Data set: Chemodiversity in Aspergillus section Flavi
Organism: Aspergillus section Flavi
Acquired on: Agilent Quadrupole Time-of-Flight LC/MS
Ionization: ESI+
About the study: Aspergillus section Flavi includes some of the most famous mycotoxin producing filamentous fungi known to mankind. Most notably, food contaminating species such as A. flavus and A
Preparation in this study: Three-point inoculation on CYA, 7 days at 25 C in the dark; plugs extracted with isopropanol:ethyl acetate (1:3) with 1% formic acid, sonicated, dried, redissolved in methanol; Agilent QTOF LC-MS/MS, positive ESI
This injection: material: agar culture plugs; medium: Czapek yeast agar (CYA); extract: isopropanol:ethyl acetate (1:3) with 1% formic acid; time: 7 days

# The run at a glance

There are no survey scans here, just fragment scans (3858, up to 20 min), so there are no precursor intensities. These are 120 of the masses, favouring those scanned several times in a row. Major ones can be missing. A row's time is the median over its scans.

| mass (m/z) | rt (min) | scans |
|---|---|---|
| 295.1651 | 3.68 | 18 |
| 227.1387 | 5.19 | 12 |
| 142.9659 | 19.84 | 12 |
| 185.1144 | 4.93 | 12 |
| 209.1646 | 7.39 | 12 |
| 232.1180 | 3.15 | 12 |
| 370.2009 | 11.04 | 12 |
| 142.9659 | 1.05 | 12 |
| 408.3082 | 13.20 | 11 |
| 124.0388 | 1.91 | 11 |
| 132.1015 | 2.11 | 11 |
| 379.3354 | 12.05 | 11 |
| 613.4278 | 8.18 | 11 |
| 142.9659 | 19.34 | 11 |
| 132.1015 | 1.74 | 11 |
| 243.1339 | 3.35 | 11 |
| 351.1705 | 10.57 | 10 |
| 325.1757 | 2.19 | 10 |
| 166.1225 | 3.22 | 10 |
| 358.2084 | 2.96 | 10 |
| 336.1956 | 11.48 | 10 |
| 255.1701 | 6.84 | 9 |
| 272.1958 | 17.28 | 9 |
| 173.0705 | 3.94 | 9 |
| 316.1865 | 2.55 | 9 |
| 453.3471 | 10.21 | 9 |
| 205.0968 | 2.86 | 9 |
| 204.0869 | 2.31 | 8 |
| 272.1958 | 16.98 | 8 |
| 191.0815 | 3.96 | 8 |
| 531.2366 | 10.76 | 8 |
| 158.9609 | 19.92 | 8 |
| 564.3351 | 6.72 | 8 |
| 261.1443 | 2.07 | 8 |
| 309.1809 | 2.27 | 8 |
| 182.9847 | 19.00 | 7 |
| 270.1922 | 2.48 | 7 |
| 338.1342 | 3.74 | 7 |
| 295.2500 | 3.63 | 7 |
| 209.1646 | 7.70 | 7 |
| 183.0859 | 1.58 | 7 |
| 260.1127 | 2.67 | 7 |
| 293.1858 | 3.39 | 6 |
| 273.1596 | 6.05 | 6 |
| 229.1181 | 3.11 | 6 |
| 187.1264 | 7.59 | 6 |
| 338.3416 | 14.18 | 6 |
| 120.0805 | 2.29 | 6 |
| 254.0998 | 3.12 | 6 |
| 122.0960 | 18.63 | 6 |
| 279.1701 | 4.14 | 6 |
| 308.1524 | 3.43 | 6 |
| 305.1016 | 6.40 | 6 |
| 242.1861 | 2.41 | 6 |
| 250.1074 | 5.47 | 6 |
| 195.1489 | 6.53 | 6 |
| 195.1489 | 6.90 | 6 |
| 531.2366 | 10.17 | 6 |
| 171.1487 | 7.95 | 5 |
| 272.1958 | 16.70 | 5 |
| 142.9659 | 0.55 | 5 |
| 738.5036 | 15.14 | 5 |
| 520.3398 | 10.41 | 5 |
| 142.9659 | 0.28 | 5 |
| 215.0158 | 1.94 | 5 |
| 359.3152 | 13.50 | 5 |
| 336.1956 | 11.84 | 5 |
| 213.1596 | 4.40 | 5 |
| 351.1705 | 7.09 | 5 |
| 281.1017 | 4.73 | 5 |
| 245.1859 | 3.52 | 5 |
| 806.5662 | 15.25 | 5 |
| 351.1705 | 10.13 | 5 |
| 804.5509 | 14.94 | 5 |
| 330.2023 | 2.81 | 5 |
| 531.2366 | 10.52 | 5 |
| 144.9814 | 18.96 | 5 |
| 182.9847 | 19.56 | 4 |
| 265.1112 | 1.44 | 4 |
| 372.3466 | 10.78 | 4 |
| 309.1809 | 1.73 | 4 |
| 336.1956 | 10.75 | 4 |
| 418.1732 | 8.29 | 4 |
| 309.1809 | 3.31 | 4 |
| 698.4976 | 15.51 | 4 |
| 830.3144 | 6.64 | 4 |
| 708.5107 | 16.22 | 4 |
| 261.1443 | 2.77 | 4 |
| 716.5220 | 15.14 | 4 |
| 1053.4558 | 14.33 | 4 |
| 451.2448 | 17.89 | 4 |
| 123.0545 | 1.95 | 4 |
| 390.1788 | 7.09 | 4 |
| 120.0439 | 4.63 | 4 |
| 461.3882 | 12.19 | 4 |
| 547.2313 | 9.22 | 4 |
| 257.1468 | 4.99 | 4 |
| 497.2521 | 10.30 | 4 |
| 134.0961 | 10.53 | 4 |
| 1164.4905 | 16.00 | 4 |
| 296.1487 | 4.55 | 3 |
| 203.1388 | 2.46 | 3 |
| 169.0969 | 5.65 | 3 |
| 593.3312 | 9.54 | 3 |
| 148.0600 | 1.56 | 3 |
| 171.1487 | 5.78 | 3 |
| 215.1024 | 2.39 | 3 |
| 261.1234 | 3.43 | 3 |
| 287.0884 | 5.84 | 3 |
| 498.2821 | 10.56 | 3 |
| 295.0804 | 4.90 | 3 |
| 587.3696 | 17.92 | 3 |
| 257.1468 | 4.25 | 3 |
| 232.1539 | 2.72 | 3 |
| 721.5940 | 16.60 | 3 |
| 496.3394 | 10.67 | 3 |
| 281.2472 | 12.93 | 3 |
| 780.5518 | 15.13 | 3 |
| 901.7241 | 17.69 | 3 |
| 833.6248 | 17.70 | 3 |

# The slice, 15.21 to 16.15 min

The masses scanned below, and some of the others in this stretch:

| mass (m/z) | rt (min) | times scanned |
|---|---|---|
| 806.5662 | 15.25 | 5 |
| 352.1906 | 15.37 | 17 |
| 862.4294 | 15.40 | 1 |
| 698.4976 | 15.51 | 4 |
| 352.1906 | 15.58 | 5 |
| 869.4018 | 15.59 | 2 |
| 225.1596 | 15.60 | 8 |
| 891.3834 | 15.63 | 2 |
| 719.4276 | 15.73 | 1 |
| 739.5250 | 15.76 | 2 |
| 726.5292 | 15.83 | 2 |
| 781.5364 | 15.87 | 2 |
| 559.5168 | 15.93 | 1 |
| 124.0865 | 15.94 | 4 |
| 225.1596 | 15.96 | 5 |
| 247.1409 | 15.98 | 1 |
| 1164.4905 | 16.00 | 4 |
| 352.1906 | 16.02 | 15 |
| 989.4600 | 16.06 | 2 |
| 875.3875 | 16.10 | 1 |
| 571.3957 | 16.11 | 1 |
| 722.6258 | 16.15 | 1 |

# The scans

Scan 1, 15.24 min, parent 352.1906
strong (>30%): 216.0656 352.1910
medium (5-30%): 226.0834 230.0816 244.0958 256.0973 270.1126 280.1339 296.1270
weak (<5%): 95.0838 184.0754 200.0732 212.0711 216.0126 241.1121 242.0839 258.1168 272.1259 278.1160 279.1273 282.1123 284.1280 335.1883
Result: Ion formula C22H26NO3+; adduct and structure open.
Peak assignments: 352.1910: C22H26NO3+ precursor; 296.1270: C18H18NO3+ loss of C4H8; 284.1280: C17H18NO3+ loss of C5H8; 282.1123: C17H16NO3+ loss of C5H10; 280.1339: C18H18NO2+ loss of C4H8O; 270.1126: C16H16NO3+ loss of C6H10; 256.0973: C15H14NO3+ loss of C7H12; 244.0958: C14H14NO3+; 230.0816: C13H12NO3+; 216.0656: C12H10NO3+

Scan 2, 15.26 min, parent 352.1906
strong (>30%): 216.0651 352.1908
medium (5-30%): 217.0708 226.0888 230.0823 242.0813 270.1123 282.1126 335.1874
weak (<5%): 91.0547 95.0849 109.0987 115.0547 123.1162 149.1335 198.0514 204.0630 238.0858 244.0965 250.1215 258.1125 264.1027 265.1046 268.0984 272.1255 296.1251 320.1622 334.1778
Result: Ion formula C22H26NO3+; adduct and structure open.
Peak assignments: 352.1908: C22H26NO3+ precursor; 334.1778: C22H24NO2+ loss of H2O; 320.1622: C21H22NO2+ loss of CH4O; 282.1126: C17H16NO3+ loss of C5H10; 270.1123: C16H16NO3+ loss of C6H10; 258.1125: C15H16NO3+ loss of C7H10; 250.1215: C17H16NO+; 242.0813: C14H12NO3+; 238.0858: C15H12NO2+; 216.0651: C12H10NO3+; 123.1162: C9H15+; 115.0547: C9H7+; 95.0849: C7H11+; 91.0547: C7H7+

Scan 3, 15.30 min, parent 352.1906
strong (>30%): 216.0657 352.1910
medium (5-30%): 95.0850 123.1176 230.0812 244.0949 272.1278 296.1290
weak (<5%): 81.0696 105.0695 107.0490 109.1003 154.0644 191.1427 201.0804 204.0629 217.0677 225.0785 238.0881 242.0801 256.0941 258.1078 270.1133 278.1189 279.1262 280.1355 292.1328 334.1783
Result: Ion formula C22H26NO3+; adduct and structure open.
Peak assignments: 352.1910: C22H26NO3+ precursor; 334.1783: C22H24NO2+ loss of H2O; 296.1290: C18H18NO3+ loss of C4H8; 292.1328: C19H18NO2+ loss of C3H8O; 272.1278: C16H18NO3+ loss of C6H8; 244.0949: C14H14NO3+; 242.0801: C14H12NO3+; 230.0812: C13H12NO3+; 216.0657: C12H10NO3+; 109.1003: C8H13+; 105.0695: C8H9+; 95.0850: C7H11+

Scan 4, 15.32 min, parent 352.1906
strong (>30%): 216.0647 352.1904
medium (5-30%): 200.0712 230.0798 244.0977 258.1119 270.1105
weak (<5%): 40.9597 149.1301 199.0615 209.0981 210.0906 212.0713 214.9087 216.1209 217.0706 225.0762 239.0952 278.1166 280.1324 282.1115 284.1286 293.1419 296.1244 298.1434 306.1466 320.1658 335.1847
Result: Ion formula C22H26NO3+; adduct and structure open.
Peak assignments: 352.1904: C22H26NO3+ precursor; 280.1324: C18H18NO2+ loss of C4H8O; 270.1105: C16H16NO3+ loss of C6H10; 258.1119: C15H16NO3+ loss of C7H10; 244.0977: C14H14NO3+; 230.0798: C13H12NO3+; 216.0647: C12H10NO3+; 200.0712: C12H10NO2+

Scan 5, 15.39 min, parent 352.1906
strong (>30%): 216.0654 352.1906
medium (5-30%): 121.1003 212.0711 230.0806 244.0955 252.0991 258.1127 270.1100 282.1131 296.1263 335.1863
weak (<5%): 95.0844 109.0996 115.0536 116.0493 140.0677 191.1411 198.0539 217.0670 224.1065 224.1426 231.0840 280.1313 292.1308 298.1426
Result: Ion formula C22H26NO3+; adduct and structure open.
Peak assignments: 352.1906: C22H26NO3+ precursor; 296.1263: C18H18NO3+ loss of C4H8; 282.1131: C17H16NO3+ loss of C5H10; 270.1100: C16H16NO3+ loss of C6H10; 258.1127: C15H16NO3+ loss of C7H10; 244.0955: C14H14NO3+; 230.0806: C13H12NO3+; 216.0654: C12H10NO3+; 212.0711: C13H10NO2+; 121.1003: C9H13+; 95.0844: C7H11+

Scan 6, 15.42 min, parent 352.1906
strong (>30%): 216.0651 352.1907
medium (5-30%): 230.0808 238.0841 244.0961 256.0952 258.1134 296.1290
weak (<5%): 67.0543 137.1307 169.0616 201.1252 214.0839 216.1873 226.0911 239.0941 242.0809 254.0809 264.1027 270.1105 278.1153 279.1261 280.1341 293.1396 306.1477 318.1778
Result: Ion formula C22H26NO3+; adduct and structure open.
Peak assignments: 352.1907: C22H26NO3+ precursor; 296.1290: C18H18NO3+ loss of C4H8; 280.1341: C18H18NO2+ loss of C4H8O; 278.1153: C18H16NO2+ loss of C4H10O; 264.1027: C17H14NO2+ loss of C5H12O; 258.1134: C15H16NO3+ loss of C7H10; 256.0952: C15H14NO3+ loss of C7H12; 244.0961: C14H14NO3+; 238.0841: C15H12NO2+; 230.0808: C13H12NO3+; 216.0651: C12H10NO3+

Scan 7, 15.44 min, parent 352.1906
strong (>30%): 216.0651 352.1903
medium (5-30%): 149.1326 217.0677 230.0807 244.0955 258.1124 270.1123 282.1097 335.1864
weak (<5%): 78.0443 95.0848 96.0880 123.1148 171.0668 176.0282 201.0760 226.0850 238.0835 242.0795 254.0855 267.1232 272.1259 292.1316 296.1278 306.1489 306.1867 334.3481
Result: Ion formula C22H26NO3+; adduct and structure open.
Peak assignments: 352.1903: C22H26NO3+ precursor; 306.1489: C20H20NO2+ loss of C2H6O; 296.1278: C18H18NO3+ loss of C4H8; 270.1123: C16H16NO3+ loss of C6H10; 258.1124: C15H16NO3+ loss of C7H10; 244.0955: C14H14NO3+; 230.0807: C13H12NO3+; 226.0850: C14H12NO2+; 216.0651: C12H10NO3+; 149.1326: C11H17+; 95.0848: C7H11+

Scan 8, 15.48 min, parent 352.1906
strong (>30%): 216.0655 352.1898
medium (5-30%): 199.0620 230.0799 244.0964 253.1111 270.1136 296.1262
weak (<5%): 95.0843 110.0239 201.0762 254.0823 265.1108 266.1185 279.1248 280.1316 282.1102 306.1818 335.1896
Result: Ion formula C22H26NO3+; adduct and structure open.
Peak assignments: 352.1898: C22H26NO3+ precursor; 296.1262: C18H18NO3+ loss of C4H8; 282.1102: C17H16NO3+ loss of C5H10; 280.1316: C18H18NO2+ loss of C4H8O; 244.0964: C14H14NO3+; 230.0799: C13H12NO3+; 216.0655: C12H10NO3+

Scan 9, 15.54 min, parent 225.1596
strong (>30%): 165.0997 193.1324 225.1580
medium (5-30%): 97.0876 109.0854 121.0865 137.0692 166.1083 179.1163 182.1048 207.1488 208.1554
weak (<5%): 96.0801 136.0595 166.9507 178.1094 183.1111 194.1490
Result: Ion formula C12H21N2O2+; adduct and structure open.
Peak assignments: 225.1580: C12H21N2O2+ precursor; 208.1554: C12H20N2O+•; 207.1488: C12H19N2O+ loss of H2O; 193.1324: C11H17N2O+ loss of CH4O; 179.1163: C10H15N2O+ loss of C2H6O

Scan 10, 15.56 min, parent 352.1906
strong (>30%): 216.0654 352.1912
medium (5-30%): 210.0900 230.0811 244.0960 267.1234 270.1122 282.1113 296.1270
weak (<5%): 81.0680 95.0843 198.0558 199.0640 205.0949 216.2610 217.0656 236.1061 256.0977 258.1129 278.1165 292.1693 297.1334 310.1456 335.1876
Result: Ion formula C22H26NO3+; adduct and structure open.
Peak assignments: 352.1912: C22H26NO3+ precursor; 296.1270: C18H18NO3+ loss of C4H8; 292.1693: C20H22NO+ loss of C2H4O2; 282.1113: C17H16NO3+ loss of C5H10; 270.1122: C16H16NO3+ loss of C6H10; 258.1129: C15H16NO3+ loss of C7H10; 256.0977: C15H14NO3+ loss of C7H12; 244.0960: C14H14NO3+; 230.0811: C13H12NO3+; 216.0654: C12H10NO3+; 210.0900: C14H12NO+

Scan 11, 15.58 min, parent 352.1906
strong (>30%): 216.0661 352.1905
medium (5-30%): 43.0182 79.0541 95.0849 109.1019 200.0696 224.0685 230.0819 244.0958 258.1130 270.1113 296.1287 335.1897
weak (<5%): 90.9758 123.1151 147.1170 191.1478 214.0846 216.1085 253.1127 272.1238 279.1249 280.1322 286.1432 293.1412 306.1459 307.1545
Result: Ion formula C22H26NO3+; adduct and structure open.
Peak assignments: 352.1905: C22H26NO3+ precursor; 296.1287: C18H18NO3+ loss of C4H8; 270.1113: C16H16NO3+ loss of C6H10; 258.1130: C15H16NO3+ loss of C7H10; 244.0958: C14H14NO3+; 230.0819: C13H12NO3+; 216.0661: C12H10NO3+; 200.0696: C12H10NO2+; 147.1170: C11H15+; 109.1019: C8H13+; 95.0849: C7H11+; 79.0541: C6H7+; 43.0182: C2H3O+

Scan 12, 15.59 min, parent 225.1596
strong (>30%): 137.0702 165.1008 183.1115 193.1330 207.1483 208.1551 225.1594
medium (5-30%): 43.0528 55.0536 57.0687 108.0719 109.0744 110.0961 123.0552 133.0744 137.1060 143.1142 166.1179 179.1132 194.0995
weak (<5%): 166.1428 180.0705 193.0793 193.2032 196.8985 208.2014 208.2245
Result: Ion formula C12H21N2O2+; adduct and structure open. Likely class: Diazines.
Peak assignments: 225.1594: C12H21N2O2+ precursor; 208.1551: C12H20N2O+•; 207.1483: C12H19N2O+ loss of H2O; 193.1330: C11H17N2O+ loss of CH4O; 183.1115: C9H15N2O2+ loss of C3H6; 165.1008: C9H13N2O+ loss of C3H8O; 137.1060: C8H13N2+ loss of C4H8O2; 137.0702: C7H9N2O+ loss of C5H12O; 123.0552: C6H7N2O+; 110.0961: C7H12N+; 57.0687: C4H9+; 55.0536: C4H7+

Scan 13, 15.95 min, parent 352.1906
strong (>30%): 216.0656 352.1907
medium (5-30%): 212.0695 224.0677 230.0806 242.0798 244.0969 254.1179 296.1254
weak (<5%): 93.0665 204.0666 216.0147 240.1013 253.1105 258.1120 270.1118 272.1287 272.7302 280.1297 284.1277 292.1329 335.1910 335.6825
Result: Ion formula C22H26NO3+; adduct and structure open.
Peak assignments: 352.1907: C22H26NO3+ precursor; 296.1254: C18H18NO3+ loss of C4H8; 292.1329: C19H18NO2+ loss of C3H8O; 270.1118: C16H16NO3+ loss of C6H10; 254.1179: C16H16NO2+ loss of C6H10O; 244.0969: C14H14NO3+; 242.0798: C14H12NO3+; 230.0806: C13H12NO3+; 216.0656: C12H10NO3+; 212.0695: C13H10NO2+

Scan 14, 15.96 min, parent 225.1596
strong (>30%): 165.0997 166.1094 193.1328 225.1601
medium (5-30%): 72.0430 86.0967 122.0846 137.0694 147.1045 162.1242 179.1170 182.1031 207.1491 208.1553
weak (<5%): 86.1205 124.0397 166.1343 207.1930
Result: Ion formula C12H21N2O2+; adduct and structure open. Likely class: Diazines.
Peak assignments: 225.1601: C12H21N2O2+ precursor; 208.1553: C12H20N2O+•; 207.1491: C12H19N2O+ loss of H2O; 193.1328: C11H17N2O+ loss of CH4O; 179.1170: C10H15N2O+ loss of C2H6O; 166.1094: C9H14N2O+•; 86.0967: C5H12N+

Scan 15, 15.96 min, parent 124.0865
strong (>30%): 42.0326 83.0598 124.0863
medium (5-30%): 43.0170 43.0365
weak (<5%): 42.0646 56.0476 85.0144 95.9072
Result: Ion formula C6H10N3+; adduct and structure open. A better scan would help confirm this.
Peak assignments: 124.0863: C6H10N3+ precursor; 83.0598: C4H7N2+ loss of C2H3N

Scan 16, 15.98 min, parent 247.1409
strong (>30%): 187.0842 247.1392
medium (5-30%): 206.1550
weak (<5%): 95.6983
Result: [M+Na]+ of C12H20N2O2; best candidate, uncertain: Aspergillic acid, CCC(C)c1cnc(CC(C)C)c(=O)n1O. Likely class: Diazines. This ion alone may not settle the call.
Peak assignments: 247.1392: C12H20N2NaO2+ precursor; 187.0842: C9H12N2NaO+ loss of C3H8O

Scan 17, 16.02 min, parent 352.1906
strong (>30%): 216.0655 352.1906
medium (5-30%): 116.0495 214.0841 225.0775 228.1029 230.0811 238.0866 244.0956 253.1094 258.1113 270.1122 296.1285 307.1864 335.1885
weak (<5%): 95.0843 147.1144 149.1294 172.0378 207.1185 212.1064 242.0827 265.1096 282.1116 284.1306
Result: Ion formula C22H26NO3+; adduct and structure open.
Peak assignments: 352.1906: C22H26NO3+ precursor; 296.1285: C18H18NO3+ loss of C4H8; 270.1122: C16H16NO3+ loss of C6H10; 258.1113: C15H16NO3+ loss of C7H10; 244.0956: C14H14NO3+; 238.0866: C15H12NO2+; 230.0811: C13H12NO3+; 216.0655: C12H10NO3+; 172.0378: C10H6NO2+; 116.0495: C8H6N+

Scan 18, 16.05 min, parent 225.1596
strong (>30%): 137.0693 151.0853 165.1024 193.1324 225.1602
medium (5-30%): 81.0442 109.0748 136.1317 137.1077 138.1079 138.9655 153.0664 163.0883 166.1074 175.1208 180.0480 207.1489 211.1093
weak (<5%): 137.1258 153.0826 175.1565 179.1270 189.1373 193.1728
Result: Ion C12H21N2O2+, likely [M+H]+ of C12H20N2O2; structure open.
Peak assignments: 225.1602: C12H21N2O2+ precursor; 207.1489: C12H19N2O+ loss of H2O; 193.1324: C11H17N2O+ loss of CH4O; 165.1024: C9H13N2O+ loss of C3H8O; 153.0664: C7H9N2O2+ loss of C5H12; 151.0853: C8H11N2O+ loss of C4H10O; 137.1077: C8H13N2+ loss of C4H8O2; 109.0748: C6H9N2+; 81.0442: C4H5N2+

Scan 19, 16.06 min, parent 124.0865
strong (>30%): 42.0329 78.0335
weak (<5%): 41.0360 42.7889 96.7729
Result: Ion C6H10N3+, likely [M+H]+ of C6H9N3; structure open.
Peak assignments: 78.0335: C5H4N+ loss of CH6N2; 42.0329: C2H4N+ loss of C4H6N2
Chance of each structure for C6H9N3 [M+H]+: 0.27 4-methylpyridine-2,3-diamine, Cc1ccnc(N)c1N; 0.05 N'-pyridin-2-ylmethanediamine, NCNc1ccccn1; 0.04 (1-methylpyrrol-2-yl)methylidenehydrazine, Cn1cccc1C=NN; 0.64 other

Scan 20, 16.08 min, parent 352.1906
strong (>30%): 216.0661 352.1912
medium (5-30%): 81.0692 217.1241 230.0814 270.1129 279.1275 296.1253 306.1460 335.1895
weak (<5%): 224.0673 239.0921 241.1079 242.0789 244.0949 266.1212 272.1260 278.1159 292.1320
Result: Ion formula C22H26NO3+; adduct and structure open.
Peak assignments: 352.1912: C22H26NO3+ precursor; 292.1320: C19H18NO2+ loss of C3H8O; 278.1159: C18H16NO2+ loss of C4H10O; 270.1129: C16H16NO3+ loss of C6H10; 242.0789: C14H12NO3+; 230.0814: C13H12NO3+; 216.0661: C12H10NO3+; 81.0692: C6H9+

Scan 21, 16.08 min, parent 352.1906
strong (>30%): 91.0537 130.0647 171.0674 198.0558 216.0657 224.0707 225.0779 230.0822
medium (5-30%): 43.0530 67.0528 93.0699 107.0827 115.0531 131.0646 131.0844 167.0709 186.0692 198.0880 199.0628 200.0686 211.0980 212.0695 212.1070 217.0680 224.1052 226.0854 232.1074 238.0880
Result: Best ion formula, uncertain: C22H26NO3+. A better scan would help confirm this.
Peak assignments: 232.1074: C14H16O3+•; 226.0854: C14H12NO2+; 225.0779: C14H11NO2+•; 224.1052: C15H14NO+; 224.0707: C14H10NO2+; 216.0657: C12H10NO3+; 212.1070: C14H14NO+; 212.0695: C13H10NO2+; 211.0980: C14H13NO+•; 199.0628: C12H9NO2+•; 171.0674: C11H9NO+•; 167.0709: C9H11O3+; 131.0844: C10H11+; 130.0647: C9H8N+; 115.0531: C9H7+; 93.0699: C7H9+; 91.0537: C7H7+

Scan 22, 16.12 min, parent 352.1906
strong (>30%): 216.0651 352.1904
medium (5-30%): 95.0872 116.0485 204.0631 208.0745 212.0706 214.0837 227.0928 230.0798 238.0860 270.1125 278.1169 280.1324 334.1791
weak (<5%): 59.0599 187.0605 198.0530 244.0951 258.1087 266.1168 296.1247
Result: Ion formula C22H26NO3+; adduct and structure open.
Peak assignments: 352.1904: C22H26NO3+ precursor; 334.1791: C22H24NO2+ loss of H2O; 280.1324: C18H18NO2+ loss of C4H8O; 278.1169: C18H16NO2+ loss of C4H10O; 270.1125: C16H16NO3+ loss of C6H10; 238.0860: C15H12NO2+; 230.0798: C13H12NO3+; 216.0651: C12H10NO3+; 212.0706: C13H10NO2+; 208.0745: C14H10NO+; 116.0485: C8H6N+

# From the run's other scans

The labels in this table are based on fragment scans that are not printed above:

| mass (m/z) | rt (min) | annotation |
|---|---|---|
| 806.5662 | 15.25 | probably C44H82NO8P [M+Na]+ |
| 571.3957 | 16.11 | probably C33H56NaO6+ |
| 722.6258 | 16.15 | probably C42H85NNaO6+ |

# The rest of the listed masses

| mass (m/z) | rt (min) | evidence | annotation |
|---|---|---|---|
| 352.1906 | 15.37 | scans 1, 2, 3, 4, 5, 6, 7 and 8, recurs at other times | C22H26NO3+ (perhaps background, or a peak's tail) |
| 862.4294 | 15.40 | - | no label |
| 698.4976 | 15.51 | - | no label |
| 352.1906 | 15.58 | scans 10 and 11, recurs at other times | C22H26NO3+ (perhaps background, or a peak's tail) |
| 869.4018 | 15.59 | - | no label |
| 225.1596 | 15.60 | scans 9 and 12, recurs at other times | C12H21N2O2+ (perhaps background, or a peak's tail) |
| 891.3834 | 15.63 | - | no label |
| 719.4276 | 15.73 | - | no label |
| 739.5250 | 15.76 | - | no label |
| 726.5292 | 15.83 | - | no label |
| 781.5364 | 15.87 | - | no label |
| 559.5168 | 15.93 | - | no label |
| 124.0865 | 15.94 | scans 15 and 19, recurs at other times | probably C6H9N3 [M+H]+ (perhaps background, or a peak's tail) |
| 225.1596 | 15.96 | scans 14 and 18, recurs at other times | probably C12H20N2O2 [M+H]+ (perhaps background, or a peak's tail) |
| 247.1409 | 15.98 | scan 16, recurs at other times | tentatively Aspergillic acid, C12H20N2O2 [M+Na]+ (perhaps background, or a peak's tail) |
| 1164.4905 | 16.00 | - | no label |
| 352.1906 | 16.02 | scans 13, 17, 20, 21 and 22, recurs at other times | C22H26NO3+ (perhaps background, or a peak's tail) |
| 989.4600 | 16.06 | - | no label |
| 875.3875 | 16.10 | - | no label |